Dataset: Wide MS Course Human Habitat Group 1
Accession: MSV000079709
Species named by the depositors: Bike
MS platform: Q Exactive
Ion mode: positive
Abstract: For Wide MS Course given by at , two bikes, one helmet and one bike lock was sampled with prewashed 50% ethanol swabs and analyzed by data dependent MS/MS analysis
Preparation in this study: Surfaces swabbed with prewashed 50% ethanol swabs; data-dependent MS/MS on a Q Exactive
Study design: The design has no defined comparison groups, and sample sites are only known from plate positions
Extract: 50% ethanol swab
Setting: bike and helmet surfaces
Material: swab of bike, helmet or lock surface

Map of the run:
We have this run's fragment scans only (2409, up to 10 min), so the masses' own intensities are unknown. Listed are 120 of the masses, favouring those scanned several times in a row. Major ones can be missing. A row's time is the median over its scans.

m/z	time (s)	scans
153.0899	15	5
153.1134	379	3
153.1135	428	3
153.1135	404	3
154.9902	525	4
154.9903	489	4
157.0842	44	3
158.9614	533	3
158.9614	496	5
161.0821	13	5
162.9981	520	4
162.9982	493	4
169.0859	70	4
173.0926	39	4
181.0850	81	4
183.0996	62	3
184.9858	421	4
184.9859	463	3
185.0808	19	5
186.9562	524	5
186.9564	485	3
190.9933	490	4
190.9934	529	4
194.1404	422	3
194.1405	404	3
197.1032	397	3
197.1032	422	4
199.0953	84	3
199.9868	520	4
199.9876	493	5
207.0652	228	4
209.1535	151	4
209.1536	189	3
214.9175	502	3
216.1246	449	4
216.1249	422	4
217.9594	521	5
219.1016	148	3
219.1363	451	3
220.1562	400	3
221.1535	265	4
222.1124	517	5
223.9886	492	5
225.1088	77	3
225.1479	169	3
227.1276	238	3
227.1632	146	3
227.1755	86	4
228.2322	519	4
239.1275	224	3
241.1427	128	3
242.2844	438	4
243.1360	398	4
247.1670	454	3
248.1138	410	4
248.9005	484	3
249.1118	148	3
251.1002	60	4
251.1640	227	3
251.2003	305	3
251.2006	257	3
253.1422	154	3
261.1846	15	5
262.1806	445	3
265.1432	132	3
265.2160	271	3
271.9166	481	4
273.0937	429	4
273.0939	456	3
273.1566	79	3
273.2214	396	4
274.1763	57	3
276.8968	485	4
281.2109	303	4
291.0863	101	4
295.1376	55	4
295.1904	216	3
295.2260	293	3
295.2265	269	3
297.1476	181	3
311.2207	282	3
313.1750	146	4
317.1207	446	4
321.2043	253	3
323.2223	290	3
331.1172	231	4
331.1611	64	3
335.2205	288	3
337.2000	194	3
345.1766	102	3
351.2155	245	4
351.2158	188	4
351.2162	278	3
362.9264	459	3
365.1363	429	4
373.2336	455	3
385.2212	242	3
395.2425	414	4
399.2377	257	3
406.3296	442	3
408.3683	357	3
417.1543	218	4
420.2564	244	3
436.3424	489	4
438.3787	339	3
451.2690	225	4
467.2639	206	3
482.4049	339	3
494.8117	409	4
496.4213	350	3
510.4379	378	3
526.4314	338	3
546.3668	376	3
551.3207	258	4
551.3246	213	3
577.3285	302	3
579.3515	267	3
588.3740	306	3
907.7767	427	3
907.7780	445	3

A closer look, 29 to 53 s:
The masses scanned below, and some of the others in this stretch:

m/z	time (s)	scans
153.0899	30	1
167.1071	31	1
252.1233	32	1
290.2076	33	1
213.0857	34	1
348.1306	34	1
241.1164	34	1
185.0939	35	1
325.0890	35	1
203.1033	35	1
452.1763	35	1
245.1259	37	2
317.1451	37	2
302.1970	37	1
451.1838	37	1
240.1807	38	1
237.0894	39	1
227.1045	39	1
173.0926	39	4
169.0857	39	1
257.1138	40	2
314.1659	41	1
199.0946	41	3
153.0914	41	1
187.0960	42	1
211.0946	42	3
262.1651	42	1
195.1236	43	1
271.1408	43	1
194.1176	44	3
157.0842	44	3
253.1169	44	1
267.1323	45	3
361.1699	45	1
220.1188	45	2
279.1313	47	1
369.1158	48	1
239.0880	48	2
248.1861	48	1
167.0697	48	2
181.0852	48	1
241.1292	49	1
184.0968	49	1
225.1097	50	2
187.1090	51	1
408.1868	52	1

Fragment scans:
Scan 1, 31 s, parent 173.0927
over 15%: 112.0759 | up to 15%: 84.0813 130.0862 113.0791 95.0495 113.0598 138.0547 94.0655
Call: Ion C7H13N2O3+, likely [M+H]+ of C7H12N2O3; structure open.
Peaks: 84.0813 C5H10N+ (C2H3NO3 lost); 112.0759 C6H10NO+ (CH3NO2 lost); 130.0862 C6H12NO2+ (HNCO lost)

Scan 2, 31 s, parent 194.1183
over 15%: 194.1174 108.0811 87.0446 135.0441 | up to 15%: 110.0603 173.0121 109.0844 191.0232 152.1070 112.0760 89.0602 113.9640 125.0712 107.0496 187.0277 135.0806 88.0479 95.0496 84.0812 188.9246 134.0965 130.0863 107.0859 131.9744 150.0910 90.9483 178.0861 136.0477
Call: Ion formula probably C11H16NO2+. The call may need more than this one scan.
Peaks: 87.0446 C4H7O2+; 108.0811 C7H10N+ (C4H6O2 lost); 110.0603 C6H8NO+ (C5H8O lost); 112.0760 C6H10NO+ (C5H6O lost); 135.0441 C8H7O2+ (C3H9N lost); 152.1070 C9H14NO+ (C2H2O lost); 194.1174 precursor

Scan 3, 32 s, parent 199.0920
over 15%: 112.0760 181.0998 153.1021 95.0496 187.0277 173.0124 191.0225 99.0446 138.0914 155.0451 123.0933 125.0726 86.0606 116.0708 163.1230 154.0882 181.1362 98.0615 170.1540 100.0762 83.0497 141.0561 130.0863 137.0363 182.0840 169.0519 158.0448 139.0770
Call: Small ions: 130.0863 C6H12NO2+, 112.0760 C6H10NO+, 100.0762 C5H10NO+, 95.0496 C6H7O+, 86.0606 C4H8NO+, 83.0497 C5H7O+.

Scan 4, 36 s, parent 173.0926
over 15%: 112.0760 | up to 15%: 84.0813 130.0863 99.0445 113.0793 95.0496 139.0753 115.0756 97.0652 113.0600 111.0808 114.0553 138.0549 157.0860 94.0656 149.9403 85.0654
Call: Ion C7H13N2O3+, likely [M+H]+ of C7H12N2O3; structure open.
Peaks: 84.0813 C5H10N+ (C2H3NO3 lost); 95.0496 C6H7O+ (CH6N2O2 lost); 97.0652 C6H9O+ (CH4N2O2 lost); 99.0445 C5H7O2+ (C2H6N2O lost); 112.0760 C6H10NO+ (CH3NO2 lost); 113.0600 C6H9O2+ (CH4N2O lost); 115.0756 C6H11O2+ (CH2N2O lost); 130.0863 C6H12NO2+ (HNCO lost)

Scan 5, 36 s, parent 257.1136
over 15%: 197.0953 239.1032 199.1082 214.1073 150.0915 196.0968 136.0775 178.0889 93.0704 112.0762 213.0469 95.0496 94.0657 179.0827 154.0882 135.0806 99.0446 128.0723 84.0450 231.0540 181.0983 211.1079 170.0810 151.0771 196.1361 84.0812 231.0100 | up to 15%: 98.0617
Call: Neutral losses: H2O to 239.1032, HNCO to 214.1073, CH2O2 to 211.1079, C5H7NO3 to 128.0723. Small ions: 150.0915 C9H12NO+, 135.0806 C9H11O+, 112.0762 C6H10NO+, 99.0446 C5H7O2+, 95.0496 C6H7O+, 94.0657 C6H8N+, 93.0704 C7H9+, 84.0812 C5H10N+, 84.0450 C4H6NO+. Possible markers: 84.0812 (lysine or pipecolate immonium), 84.0450 (glutamate or glutamine fragment).

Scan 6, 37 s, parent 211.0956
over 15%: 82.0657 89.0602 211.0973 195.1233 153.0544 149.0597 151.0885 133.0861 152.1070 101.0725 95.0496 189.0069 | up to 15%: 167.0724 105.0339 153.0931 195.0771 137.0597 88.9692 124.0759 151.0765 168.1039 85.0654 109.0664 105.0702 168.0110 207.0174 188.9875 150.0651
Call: Ion formula probably C11H15O4+. A better scan would help confirm this. Much of the strong signal is not assigned to this ion.

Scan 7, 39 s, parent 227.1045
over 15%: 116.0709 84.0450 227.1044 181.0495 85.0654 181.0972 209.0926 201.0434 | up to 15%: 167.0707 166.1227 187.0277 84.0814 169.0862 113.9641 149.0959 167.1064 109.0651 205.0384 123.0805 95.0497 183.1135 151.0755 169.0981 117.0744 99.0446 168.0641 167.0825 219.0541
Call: Small ions: 167.0707 C9H11O3+, 149.0959 C10H13O+, 116.0709 C5H10NO2+, 109.0651 C7H9O+, 95.0497 C6H7O+, 85.0654 C5H9O+, 84.0814 C5H10N+, 84.0450 C4H6NO+. Possible markers: 84.0450 (glutamate or glutamine fragment).

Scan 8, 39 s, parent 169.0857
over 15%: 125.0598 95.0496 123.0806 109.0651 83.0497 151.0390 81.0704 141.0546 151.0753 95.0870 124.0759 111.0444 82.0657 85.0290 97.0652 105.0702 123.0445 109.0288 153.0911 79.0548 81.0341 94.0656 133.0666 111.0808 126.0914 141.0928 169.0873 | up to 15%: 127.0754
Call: Composition C9H13O3+; not identified further.
Peaks: 79.0548 C6H7+ (C3H6O3 lost); 81.0341 C5H5O+ (C4H8O2 lost); 81.0704 C6H9+ (C3H4O3 lost); 83.0497 C5H7O+ (C4H6O2 lost); 85.0290 C4H5O2+ (C5H8O lost); 95.0496 C6H7O+ (C3H6O2 lost); 97.0652 C6H9O+ (C3H4O2 lost); 105.0702 C8H9+ (CH2O2 + H2O lost); 109.0288 C6H5O2+ (C3H8O lost); 109.0651 C7H9O+ (C2H4O2 lost); 111.0444 C6H7O2+ (C3H6O lost); 111.0808 C7H11O+ (C2H2O2 lost); 123.0445 C7H7O2+ (C2H6O lost); 125.0598 C7H9O2+ (C2H4O lost); 127.0754 C7H11O2+ (C2H2O lost); 141.0546 C7H9O3+ (C2H4 lost); 151.0753 C9H11O2+ (H2O lost); 169.0873 precursor

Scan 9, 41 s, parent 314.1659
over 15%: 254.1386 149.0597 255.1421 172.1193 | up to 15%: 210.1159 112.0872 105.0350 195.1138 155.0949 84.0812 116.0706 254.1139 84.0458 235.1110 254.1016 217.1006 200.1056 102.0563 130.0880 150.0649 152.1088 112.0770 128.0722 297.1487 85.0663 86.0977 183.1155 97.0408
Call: Small ions: 172.1193 C6H14N5O+, 112.0872 C5H10N3+, 84.0812 C5H10N+.

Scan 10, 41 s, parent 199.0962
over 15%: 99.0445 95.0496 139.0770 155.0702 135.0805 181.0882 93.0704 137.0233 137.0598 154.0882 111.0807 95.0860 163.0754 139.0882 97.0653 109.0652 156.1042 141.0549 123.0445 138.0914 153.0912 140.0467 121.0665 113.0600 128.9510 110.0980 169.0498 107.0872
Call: Neutral losses: 2 H2O to 163.0754, CH2O2 to 153.0912, CH2O2 + H2O to 135.0805. Small ions: 169.0498 C8H9O4+, 155.0702 C8H11O3+, 141.0549 C7H9O3+, 138.0914 C8H12NO+, 135.0805 C9H11O+, 123.0445 C7H7O2+, 113.0600 C6H9O2+, 111.0807 C7H11O+, 109.0652 C7H9O+, 99.0445 C5H7O2+, 97.0653 C6H9O+, 95.0860 C7H11+, 95.0496 C6H7O+, 93.0704 C7H9+.

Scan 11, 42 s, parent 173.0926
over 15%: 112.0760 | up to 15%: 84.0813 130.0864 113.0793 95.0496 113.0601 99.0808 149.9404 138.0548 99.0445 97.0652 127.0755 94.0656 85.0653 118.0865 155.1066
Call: Ion C7H13N2O3+, likely [M+H]+ of C7H12N2O3; structure open.
Peaks: 84.0813 C5H10N+ (C2H3NO3 lost); 95.0496 C6H7O+ (CH6N2O2 lost); 99.0808 C6H11O+ (CH2N2O2 lost); 112.0760 C6H10NO+ (CH3NO2 lost); 113.0601 C6H9O2+ (CH4N2O lost); 130.0864 C6H12NO2+ (HNCO lost)

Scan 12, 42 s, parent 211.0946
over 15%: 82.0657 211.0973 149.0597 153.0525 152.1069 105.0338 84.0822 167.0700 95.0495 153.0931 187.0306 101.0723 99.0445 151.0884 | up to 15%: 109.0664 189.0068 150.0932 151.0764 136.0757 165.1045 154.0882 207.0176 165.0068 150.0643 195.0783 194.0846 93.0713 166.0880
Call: Small ions: 136.0757 C8H10NO+, 99.0445 C5H7O2+, 82.0657 C5H8N+.

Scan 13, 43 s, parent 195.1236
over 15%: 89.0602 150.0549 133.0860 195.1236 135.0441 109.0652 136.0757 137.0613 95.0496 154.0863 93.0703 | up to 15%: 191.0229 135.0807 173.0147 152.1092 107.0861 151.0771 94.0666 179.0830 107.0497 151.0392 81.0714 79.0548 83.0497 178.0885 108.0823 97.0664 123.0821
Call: Small ions: 154.0863 C8H12NO2+, 136.0757 C8H10NO+, 133.0860 C6H13O3+, 89.0602 C4H9O2+. Possible markers: 136.0757 (tyrosine immonium), 133.0860 (polyethylene glycol unit), 89.0602 (polyethylene glycol unit).

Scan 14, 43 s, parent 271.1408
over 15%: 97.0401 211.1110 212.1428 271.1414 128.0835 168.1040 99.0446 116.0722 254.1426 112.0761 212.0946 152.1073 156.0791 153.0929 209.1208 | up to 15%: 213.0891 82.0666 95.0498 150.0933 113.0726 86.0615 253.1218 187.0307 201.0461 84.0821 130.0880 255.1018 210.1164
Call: Small ions: 152.1073 C9H14NO+, 112.0761 C6H10NO+, 99.0446 C5H7O2+, 97.0401 C4H5N2O+, 95.0498 C6H7O+.

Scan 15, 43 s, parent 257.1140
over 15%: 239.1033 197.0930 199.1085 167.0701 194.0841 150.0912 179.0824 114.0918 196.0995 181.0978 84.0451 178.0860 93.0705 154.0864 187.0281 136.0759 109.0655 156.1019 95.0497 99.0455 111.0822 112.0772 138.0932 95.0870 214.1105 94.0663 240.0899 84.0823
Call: Formula candidates: C11H17N2O5+, score 0.67. Top candidate: [M+H]+ of C11H16N2O5. Assuming C11H17N2O5+: assigned ions: 239.1033 C11H15N2O4+, 199.1085 C9H15N2O3+, 197.0930 C9H13N2O3+, 181.0978 C9H13N2O2+, 179.0824 C9H11N2O2+, 178.0860 C10H12NO2+, 167.0701 C9H11O3+, 156.1019 C8H14NO2+, 154.0864 C8H12NO2+, 150.0912 C9H12NO+, 136.0759 C8H10NO+, 114.0918 C6H12NO+, 109.0655 C7H9O+, 95.0497 C6H7O+, 93.0705 C7H9+, 84.0451 C4H6NO+. Neutral losses: H2O to 239.1033, C2H4O2 to 197.0930.

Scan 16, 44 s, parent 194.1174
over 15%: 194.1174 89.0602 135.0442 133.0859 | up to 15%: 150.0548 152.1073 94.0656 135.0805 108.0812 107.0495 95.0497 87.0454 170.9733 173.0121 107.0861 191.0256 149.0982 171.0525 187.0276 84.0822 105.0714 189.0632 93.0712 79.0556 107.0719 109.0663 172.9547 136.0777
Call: Composition C11H16NO2+; not identified further.
Peaks: 94.0656 C6H8N+; 95.0497 C6H7O+ (C5H9NO lost); 107.0495 C7H7O+ (C4H9NO lost); 107.0861 C8H11+ (C3H5NO2 lost); 108.0812 C7H10N+ (C4H6O2 lost); 135.0442 C8H7O2+ (C3H9N lost); 135.0805 C9H11O+ (C2H5NO lost); 150.0548 C8H8NO2+ (C3H8 lost); 152.1073 C9H14NO+ (C2H2O lost); 194.1174 precursor

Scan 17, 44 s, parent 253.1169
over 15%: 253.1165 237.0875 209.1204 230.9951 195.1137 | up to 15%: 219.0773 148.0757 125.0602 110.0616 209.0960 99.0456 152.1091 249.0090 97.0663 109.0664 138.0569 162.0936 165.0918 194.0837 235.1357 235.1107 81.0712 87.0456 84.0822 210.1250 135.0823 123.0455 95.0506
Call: Small ions: 125.0602 C7H9O2+.

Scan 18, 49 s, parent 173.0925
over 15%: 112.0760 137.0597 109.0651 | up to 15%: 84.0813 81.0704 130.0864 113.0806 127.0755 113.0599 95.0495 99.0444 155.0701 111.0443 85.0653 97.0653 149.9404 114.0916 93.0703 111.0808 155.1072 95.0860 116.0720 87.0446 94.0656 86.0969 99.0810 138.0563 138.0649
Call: Ion C7H13N2O3+, likely [M+H]+ of C7H12N2O3; structure open.
Peaks: 81.0704 C6H9+ (CH4N2O3 lost); 84.0813 C5H10N+ (C2H3NO3 lost); 85.0653 C5H9O+ (C2H4N2O2 lost); 95.0495 C6H7O+ (CH6N2O2 lost); 97.0653 C6H9O+ (CH4N2O2 lost); 99.0444 C5H7O2+ (C2H6N2O lost); 111.0443 C6H7O2+ (CH6N2O lost); 112.0760 C6H10NO+ (CH3NO2 lost); 113.0599 C6H9O2+ (CH4N2O lost); 130.0864 C6H12NO2+ (HNCO lost)

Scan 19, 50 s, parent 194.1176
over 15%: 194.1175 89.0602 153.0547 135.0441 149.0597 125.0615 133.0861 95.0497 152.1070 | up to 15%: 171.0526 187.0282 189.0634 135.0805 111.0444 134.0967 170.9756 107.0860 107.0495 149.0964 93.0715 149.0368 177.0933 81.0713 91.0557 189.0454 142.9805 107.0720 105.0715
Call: Composition C11H16NO2+; not identified further.
Peaks: 95.0497 C6H7O+ (C5H9NO lost); 107.0495 C7H7O+ (C4H9NO lost); 107.0860 C8H11+ (C3H5NO2 lost); 111.0444 C6H7O2+ (C5H9N lost); 134.0967 C9H12N+ (C2H4O2 lost); 135.0441 C8H7O2+ (C3H9N lost); 135.0805 C9H11O+ (C2H5NO lost); 149.0597 C9H9O2+ (C2H7N lost); 149.0964 C10H13O+ (CH3NO lost); 152.1070 C9H14NO+ (C2H2O lost); 194.1175 precursor

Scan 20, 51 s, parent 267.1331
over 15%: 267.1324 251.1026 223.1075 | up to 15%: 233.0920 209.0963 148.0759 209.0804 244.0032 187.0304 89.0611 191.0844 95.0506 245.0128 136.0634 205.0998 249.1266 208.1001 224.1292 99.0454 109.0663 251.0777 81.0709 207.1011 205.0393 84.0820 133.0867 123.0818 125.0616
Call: Formula candidates: C13H19N2O4+, score 0.17.

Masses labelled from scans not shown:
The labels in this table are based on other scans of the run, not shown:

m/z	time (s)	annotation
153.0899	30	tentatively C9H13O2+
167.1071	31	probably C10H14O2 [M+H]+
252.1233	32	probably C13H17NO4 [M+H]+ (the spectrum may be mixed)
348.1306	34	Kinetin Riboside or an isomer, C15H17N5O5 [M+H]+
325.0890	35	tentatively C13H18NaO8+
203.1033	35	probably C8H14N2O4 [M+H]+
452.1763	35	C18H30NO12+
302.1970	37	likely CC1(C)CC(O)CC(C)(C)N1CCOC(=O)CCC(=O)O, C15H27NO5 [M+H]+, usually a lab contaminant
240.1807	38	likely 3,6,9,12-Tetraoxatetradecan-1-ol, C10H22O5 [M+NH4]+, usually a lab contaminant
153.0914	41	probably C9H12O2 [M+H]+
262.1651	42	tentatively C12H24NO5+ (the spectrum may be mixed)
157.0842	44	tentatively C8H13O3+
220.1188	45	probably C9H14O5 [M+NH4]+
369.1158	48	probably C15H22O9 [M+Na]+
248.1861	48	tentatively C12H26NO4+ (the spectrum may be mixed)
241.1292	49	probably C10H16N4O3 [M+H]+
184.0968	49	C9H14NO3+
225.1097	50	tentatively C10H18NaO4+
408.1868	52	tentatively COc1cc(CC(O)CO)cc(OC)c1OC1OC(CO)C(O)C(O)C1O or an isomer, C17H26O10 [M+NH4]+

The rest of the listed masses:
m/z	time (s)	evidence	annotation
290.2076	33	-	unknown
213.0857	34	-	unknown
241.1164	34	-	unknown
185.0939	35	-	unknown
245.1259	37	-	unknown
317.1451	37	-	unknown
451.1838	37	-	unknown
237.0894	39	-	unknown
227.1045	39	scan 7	unknown
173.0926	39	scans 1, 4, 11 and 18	probably C7H12N2O3 [M+H]+
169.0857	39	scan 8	C9H13O3+
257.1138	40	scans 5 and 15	unknown
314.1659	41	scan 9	unknown
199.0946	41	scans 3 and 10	unknown
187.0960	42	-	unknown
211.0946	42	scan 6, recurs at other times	tentatively C11H15O4+ (the spectrum may be mixed) (perhaps background, or a peak's tail)
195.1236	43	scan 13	unknown
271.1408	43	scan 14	unknown
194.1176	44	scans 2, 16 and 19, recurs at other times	tentatively C11H16NO2+ (perhaps background, or a peak's tail)
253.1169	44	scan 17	unknown
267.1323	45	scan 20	unknown
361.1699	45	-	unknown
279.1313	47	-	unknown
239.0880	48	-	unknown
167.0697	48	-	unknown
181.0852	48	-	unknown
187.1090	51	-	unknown